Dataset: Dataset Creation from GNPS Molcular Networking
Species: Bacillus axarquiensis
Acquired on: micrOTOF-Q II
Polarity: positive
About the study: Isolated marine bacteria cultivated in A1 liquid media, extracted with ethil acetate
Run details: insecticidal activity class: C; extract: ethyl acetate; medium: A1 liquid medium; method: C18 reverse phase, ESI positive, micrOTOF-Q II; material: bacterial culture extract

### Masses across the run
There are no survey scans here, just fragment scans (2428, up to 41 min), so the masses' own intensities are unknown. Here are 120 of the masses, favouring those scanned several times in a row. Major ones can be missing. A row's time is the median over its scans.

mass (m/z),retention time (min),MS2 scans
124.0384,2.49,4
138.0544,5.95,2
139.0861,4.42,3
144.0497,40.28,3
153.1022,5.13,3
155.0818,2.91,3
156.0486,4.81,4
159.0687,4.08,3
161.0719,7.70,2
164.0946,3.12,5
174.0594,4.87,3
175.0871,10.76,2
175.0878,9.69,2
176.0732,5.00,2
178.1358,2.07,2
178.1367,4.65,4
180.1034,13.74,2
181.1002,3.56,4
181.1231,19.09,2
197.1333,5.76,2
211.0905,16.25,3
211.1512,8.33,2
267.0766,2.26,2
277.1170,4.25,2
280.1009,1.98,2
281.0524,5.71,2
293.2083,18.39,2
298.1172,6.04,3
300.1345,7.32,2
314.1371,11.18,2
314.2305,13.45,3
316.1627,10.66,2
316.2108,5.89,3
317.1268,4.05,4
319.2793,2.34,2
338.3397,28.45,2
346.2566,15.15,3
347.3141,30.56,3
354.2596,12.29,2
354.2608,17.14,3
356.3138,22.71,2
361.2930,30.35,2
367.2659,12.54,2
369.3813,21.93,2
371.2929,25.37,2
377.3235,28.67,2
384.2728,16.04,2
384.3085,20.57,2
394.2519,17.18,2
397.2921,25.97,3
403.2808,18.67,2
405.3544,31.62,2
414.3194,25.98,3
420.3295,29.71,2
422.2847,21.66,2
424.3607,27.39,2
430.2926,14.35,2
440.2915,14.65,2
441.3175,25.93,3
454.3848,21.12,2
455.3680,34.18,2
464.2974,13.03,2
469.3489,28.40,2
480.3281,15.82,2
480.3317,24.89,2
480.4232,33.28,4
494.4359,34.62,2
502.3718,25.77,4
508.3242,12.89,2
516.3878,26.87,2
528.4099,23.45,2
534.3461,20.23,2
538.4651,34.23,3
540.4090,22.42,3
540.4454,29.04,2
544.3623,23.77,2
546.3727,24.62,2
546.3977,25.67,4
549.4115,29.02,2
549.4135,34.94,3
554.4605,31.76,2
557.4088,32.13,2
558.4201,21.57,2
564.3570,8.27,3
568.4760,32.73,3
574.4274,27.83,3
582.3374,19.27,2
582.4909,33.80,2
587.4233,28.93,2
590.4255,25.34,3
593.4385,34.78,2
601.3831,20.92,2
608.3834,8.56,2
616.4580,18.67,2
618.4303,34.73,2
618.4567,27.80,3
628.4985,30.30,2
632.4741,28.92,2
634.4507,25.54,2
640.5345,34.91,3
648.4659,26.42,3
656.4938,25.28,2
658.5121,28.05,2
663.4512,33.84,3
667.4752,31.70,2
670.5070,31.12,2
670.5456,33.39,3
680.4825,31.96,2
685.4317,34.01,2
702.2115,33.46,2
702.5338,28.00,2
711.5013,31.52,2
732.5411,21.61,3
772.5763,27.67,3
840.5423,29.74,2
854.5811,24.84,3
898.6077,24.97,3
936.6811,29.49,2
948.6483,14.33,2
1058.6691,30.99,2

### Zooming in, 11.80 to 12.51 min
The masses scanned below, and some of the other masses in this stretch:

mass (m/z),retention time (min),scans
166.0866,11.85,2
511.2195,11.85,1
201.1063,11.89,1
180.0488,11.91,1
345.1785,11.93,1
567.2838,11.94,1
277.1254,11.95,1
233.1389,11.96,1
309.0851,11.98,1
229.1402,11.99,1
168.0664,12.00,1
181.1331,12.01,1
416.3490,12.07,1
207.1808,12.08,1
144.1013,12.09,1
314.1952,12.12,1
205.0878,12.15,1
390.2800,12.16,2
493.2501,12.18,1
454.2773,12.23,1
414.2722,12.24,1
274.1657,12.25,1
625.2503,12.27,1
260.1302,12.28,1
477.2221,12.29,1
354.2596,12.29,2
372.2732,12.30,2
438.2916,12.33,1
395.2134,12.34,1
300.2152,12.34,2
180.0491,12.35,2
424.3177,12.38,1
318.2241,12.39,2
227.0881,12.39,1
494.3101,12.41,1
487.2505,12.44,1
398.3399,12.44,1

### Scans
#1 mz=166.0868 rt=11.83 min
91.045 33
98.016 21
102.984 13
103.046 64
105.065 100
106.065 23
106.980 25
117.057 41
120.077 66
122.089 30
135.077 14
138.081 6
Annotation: Best ion formula, uncertain: C9H12NO2+. A better scan would help confirm this. Much of the strong signal is not assigned to this ion.

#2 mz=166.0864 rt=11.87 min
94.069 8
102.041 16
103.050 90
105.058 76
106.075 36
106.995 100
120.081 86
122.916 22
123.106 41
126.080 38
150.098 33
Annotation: C9H12NO2+; most likely C9H11NO2 as [M+H]+. No structure assigned. Much of the strong signal is not assigned to this ion.

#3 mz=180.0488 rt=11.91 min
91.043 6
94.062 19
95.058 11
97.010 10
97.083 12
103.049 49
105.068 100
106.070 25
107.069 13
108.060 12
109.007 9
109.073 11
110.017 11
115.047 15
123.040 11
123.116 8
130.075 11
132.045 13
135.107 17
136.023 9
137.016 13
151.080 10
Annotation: Mass differences fit CH4S to 132.045. Formula: undetermined. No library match.

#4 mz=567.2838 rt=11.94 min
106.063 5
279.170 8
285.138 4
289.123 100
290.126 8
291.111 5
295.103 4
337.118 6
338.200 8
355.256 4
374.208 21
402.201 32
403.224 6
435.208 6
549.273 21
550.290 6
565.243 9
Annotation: Best ion formula, uncertain: C27H43N4O7S+.
Peaks:
- 106.063 C7H8N+
- 338.200 C15H32NO5S+
- 549.273 C27H41N4O6S+ loss of H2O
Ranked candidates for C27H42N4O7S [M+H]+:
- CCC(C)C(NC(=O)C(C)O)C(=O)NC(CS)C(=O)NC(C(=O)NC(Cc1ccccc1)C(=O)O)C(C)CC (in silico) 0.11
- none of these 0.89

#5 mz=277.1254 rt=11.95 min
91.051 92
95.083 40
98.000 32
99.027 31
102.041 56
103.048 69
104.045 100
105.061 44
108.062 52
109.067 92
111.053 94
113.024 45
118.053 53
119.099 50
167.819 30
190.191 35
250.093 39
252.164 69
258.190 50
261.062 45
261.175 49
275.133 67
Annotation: Small ions: 113.024 C5H5O3+, 103.048 C3H7N2O2+. Formula: undetermined. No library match.

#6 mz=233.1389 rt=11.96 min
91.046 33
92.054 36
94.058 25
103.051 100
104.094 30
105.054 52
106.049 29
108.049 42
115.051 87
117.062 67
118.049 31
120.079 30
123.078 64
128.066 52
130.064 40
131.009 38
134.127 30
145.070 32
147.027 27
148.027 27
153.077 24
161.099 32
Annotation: Small ions: 105.054 C4H9O3+. Formula: undetermined. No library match.

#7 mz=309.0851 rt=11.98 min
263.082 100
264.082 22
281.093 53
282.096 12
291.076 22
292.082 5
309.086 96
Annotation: Likely Flazin, O=C(O)c1cc2c([nH]c3ccccc32)c(-c2ccc(CO)o2)n1 (C17H12N2O4, [M+H]+).
Peaks:
- 263.082 C16H11N2O2+ loss of CH2O2
- 281.093 C16H13N2O3+ loss of CO
- 291.076 C17H11N2O3+ loss of H2O
- 309.086 precursor
Ranked candidates for C17H12N2O4 [M+H]+:
- Flazin, O=C(O)c1cc2c([nH]c3ccccc32)c(-c2ccc(CO)o2)n1 0.74
- none of these 0.26

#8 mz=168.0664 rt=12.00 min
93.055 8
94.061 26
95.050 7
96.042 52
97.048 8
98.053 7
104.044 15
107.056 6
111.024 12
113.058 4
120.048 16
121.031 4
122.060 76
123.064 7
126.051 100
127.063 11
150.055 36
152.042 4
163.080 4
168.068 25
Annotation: Mass differences fit H2O to 150.055, CH2O2 to 122.060. Formula: undetermined. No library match.

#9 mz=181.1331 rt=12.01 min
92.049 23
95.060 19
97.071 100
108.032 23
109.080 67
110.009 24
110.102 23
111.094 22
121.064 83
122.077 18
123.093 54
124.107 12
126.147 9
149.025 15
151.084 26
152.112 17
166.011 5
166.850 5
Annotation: Best ion formula, uncertain: C10H17N2O+. A better scan would help confirm this. Much of the strong signal is not assigned to this ion.

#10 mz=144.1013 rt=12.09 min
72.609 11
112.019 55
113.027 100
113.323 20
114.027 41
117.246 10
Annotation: Ion formula C7H14NO2+; adduct and structure open. Much of the strong signal is not assigned to this ion.

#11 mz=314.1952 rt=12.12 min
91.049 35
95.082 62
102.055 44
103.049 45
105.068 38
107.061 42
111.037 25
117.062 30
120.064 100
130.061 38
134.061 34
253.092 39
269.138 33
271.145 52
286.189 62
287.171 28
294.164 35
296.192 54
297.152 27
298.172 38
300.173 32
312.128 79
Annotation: Mass differences fit C2H7N to 269.138. Small ions: 120.064 C4H10NO3+, 102.055 C4H8NO2+. Formula: undetermined. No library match.

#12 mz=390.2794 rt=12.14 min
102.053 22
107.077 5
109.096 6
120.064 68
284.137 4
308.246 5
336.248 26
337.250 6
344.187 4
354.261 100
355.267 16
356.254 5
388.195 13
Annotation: C20H40NO6+; most likely C20H39NO6 as [M+H]+. No structure assigned.
Peaks:
- 102.053 C4H8NO2+
- 120.064 C4H10NO3+
- 354.261 C20H36NO4+ loss of 2 H2O
Ranked candidates for C20H39NO6 [M+H]+:
- CC(O)C(NC(=O)CCCCCCCC(O)CCCCCCCO)C(=O)O (in silico) 0.06
- CC(O)C(NC(=O)CCCCCCCCC(O)CCCCCCO)C(=O)O (in silico) 0.04
- CCCCCCC(O)C(O)CCCCCCCC(=O)NC(C(=O)O)C(C)O (in silico) 0.04
- none of these 0.86

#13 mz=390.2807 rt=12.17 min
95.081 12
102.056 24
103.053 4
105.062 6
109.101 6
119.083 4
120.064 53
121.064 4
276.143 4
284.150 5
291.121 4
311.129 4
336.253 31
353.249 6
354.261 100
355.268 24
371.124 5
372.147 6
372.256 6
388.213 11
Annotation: C20H40NO6+; most likely C20H39NO6 as [M+H]+. No structure assigned.
Peaks:
- 102.056 C4H8NO2+
- 103.053 C8H7+
- 109.101 C8H13+
- 119.083 C9H11+
- 120.064 C4H10NO3+
- 121.064 C8H9O+
- 276.143 C12H22NO6+
- 336.253 C20H34NO3+ loss of 3 H2O
- 354.261 C20H36NO4+ loss of 2 H2O
Ranked candidates for C20H39NO6 [M+H]+:
- CC(O)C(NC(=O)CCCCCCCC(O)CCCCCCCO)C(=O)O (in silico) 0.06
- CC(O)C(NC(=O)CCCCCCCCC(O)CCCCCCO)C(=O)O (in silico) 0.04
- CCCCCCC(O)C(O)CCCCCCCC(=O)NC(C(=O)O)C(C)O (in silico) 0.04
- none of these 0.86

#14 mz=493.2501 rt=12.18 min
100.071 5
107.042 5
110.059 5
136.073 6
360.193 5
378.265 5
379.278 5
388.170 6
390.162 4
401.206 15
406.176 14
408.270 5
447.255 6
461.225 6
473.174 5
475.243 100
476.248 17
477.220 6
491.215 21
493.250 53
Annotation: Mass differences fit H2O to 475.243. Tentative formulas, best first: C25H37N2O8+ 0.27. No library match.

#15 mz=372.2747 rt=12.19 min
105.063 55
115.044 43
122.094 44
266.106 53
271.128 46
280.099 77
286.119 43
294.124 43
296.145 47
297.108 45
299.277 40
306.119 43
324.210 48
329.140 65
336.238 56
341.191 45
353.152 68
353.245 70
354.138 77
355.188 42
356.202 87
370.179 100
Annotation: Best ion formula, uncertain: C20H38NO5+. This ion alone may not settle the call. Much of the strong signal is not assigned to this ion.

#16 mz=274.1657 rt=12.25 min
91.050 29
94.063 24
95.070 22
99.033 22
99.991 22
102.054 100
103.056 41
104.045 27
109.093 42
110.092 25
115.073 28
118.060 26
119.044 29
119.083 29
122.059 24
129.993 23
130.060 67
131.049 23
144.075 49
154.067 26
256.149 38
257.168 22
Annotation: Small ions: 102.054 C4H8NO2+. Formula: undetermined. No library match.

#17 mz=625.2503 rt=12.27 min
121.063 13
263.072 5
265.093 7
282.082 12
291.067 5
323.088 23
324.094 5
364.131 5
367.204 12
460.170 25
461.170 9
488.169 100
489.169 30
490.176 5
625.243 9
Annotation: C36H37N2O8+; most likely C36H36N2O8 as [M+H]+. No structure assigned.
Peaks:
- 121.063 C8H9O+
- 364.131 C25H18NO2+
- 488.169 C28H26NO7+
Ranked candidates for C36H36N2O8 [M+H]+:
- Cannabisin D, COc1cc(C2c3cc(O)c(OC)cc3C=C(C(=O)NCCc3ccc(O)cc3)C2C(=O)NCCc2ccc(O)cc2)ccc1O 0.11
- COc1cc(C2c3cc(O)c(OC)cc3C(=CC(=O)NCCc3ccc(O)cc3)C2C(=O)NCCc2ccc(O)cc2)ccc1O 0.05
- Grossamide or its isomer, COc1cc(C2Oc3c(OC)cc(C=CC(=O)NCCc4ccc(O)cc4)cc3C2C(=O)NCCc2ccc(O)cc2)ccc1O 0.03
- COc1cc(C=C(C(=O)NCCc2ccc(O)cc2)C(=Cc2ccc(O)c(OC)c2)C(=O)NCCc2ccc(O)cc2)ccc1O 0.03
- none of these 0.78

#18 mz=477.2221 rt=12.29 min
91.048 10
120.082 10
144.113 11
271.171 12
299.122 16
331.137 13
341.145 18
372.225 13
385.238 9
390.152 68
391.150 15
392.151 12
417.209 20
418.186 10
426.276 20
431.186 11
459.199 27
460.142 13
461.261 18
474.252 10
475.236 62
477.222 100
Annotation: Formula: undetermined. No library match.

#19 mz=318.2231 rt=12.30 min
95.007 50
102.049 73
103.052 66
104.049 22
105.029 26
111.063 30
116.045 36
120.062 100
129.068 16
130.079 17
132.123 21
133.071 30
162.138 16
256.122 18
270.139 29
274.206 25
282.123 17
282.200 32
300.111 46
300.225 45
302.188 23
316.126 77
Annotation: Best ion formula, uncertain: C16H32NO5+. A better scan would help confirm this. Much of the strong signal is not assigned to this ion.

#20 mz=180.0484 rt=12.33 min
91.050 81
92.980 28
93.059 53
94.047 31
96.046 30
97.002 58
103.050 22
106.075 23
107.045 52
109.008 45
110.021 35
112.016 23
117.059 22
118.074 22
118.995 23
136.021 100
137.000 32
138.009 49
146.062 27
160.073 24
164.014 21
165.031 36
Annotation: Best ion formula, uncertain: C9H10NOS+. A better scan would help confirm this. Much of the strong signal is not assigned to this ion.

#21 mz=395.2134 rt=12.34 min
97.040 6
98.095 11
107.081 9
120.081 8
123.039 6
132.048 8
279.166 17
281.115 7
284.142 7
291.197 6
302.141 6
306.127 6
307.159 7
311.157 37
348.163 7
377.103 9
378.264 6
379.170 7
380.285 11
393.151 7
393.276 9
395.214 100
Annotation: Small ions: 120.081 C8H10N+, 98.095 C6H12N+, 97.040 C4H5N2O+. Often a marker: 120.081 (phenylalanine immonium); isomers are possible. Formula: undetermined. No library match.

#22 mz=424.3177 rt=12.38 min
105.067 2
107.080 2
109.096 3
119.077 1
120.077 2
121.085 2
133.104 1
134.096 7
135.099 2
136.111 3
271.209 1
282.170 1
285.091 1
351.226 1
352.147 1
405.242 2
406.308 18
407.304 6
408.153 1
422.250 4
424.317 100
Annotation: Mass differences fit H2O to 406.308. Small ions: 121.085 C5H13O3+, 107.080 C3H11N2O2+. Formula: undetermined. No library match.

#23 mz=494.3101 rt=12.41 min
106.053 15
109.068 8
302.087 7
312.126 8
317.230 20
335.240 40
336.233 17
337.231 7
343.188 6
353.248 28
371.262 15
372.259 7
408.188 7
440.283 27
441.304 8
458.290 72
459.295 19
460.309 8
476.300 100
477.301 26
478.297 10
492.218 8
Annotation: C27H44NO7+; most likely C27H43NO7 as [M+H]+. No structure assigned. Likely class: Steroids and steroid derivatives.
Peaks:
- 317.230 C17H33O5+
- 335.240 C17H35O6+
- 336.233 C16H34NO6+
- 458.290 C27H40NO5+ loss of 2 H2O
- 476.300 C27H42NO6+ loss of H2O
Ranked candidates for C27H43NO7 [M+H]+:
- Zygadenine, CC1CCC2N(C1)CC1C(C(O)C(O)C3(O)C1CC14OC5(O)C(O)CCC1(C)C5CCC34)C2(C)O 0.24
- none of these 0.76

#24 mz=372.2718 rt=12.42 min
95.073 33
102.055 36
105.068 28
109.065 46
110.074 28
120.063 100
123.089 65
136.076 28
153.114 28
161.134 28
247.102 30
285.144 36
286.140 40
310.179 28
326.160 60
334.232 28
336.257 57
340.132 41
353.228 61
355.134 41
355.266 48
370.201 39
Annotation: Best ion formula, uncertain: C20H38NO5+. A better scan would help confirm this. Much of the strong signal is not assigned to this ion.

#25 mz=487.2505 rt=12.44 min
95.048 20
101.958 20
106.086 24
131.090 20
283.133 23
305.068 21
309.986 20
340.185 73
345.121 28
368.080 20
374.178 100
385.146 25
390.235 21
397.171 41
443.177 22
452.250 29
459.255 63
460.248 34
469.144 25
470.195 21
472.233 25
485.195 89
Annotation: Mass differences fit CO to 459.255. Small ions: 106.086 C4H12NO2+. Formula: undetermined. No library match.

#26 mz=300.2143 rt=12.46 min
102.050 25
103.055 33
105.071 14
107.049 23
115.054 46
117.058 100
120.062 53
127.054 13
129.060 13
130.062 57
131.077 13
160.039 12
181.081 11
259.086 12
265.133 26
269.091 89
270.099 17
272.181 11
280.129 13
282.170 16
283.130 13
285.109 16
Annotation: Best ion formula, uncertain: C16H30NO4+. This ion alone may not settle the call.

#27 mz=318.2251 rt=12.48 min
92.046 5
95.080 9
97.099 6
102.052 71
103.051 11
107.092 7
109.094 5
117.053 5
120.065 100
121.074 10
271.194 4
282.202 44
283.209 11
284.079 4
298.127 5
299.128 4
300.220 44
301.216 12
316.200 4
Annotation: C16H32NO5+; most likely C16H31NO5 as [M+H]+. No structure assigned. Likely class: Carboxylic acids and derivatives.
Peaks:
- 117.053 C5H9O3+
- 120.065 C4H10NO3+
- 282.202 C16H28NO3+ loss of 2 H2O

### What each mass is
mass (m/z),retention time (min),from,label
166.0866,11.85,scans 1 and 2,probably C9H11NO2 [M+H]+ (the spectrum may be mixed)
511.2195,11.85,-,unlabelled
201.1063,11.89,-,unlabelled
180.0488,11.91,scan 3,unlabelled
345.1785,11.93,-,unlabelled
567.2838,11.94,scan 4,tentatively C27H43N4O7S+
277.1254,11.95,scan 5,unlabelled
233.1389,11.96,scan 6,unlabelled
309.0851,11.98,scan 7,"likely Flazin, C17H12N2O4 [M+H]+"
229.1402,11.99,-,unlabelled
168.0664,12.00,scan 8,unlabelled
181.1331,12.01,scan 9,tentatively C10H17N2O+ (the spectrum may be mixed)
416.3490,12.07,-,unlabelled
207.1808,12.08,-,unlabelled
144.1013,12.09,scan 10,probably C7H14NO2+ (the spectrum may be mixed)
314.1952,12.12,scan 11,unlabelled
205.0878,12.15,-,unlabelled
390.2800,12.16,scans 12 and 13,probably C20H39NO6 [M+H]+
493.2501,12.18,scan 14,unlabelled
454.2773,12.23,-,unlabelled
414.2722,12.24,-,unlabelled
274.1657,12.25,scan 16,unlabelled
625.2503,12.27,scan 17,probably C36H36N2O8 [M+H]+
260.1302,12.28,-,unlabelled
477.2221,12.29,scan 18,unlabelled
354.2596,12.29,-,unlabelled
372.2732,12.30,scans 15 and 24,tentatively C20H38NO5+ (the spectrum may be mixed)
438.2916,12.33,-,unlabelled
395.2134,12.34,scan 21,unlabelled
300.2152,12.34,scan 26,tentatively C16H30NO4+
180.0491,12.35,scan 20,tentatively C9H10NOS+ (the spectrum may be mixed)
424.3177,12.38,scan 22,unlabelled
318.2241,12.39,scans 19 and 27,probably C16H31NO5 [M+H]+
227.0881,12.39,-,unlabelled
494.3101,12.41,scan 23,probably C27H43NO7 [M+H]+
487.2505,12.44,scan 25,unlabelled
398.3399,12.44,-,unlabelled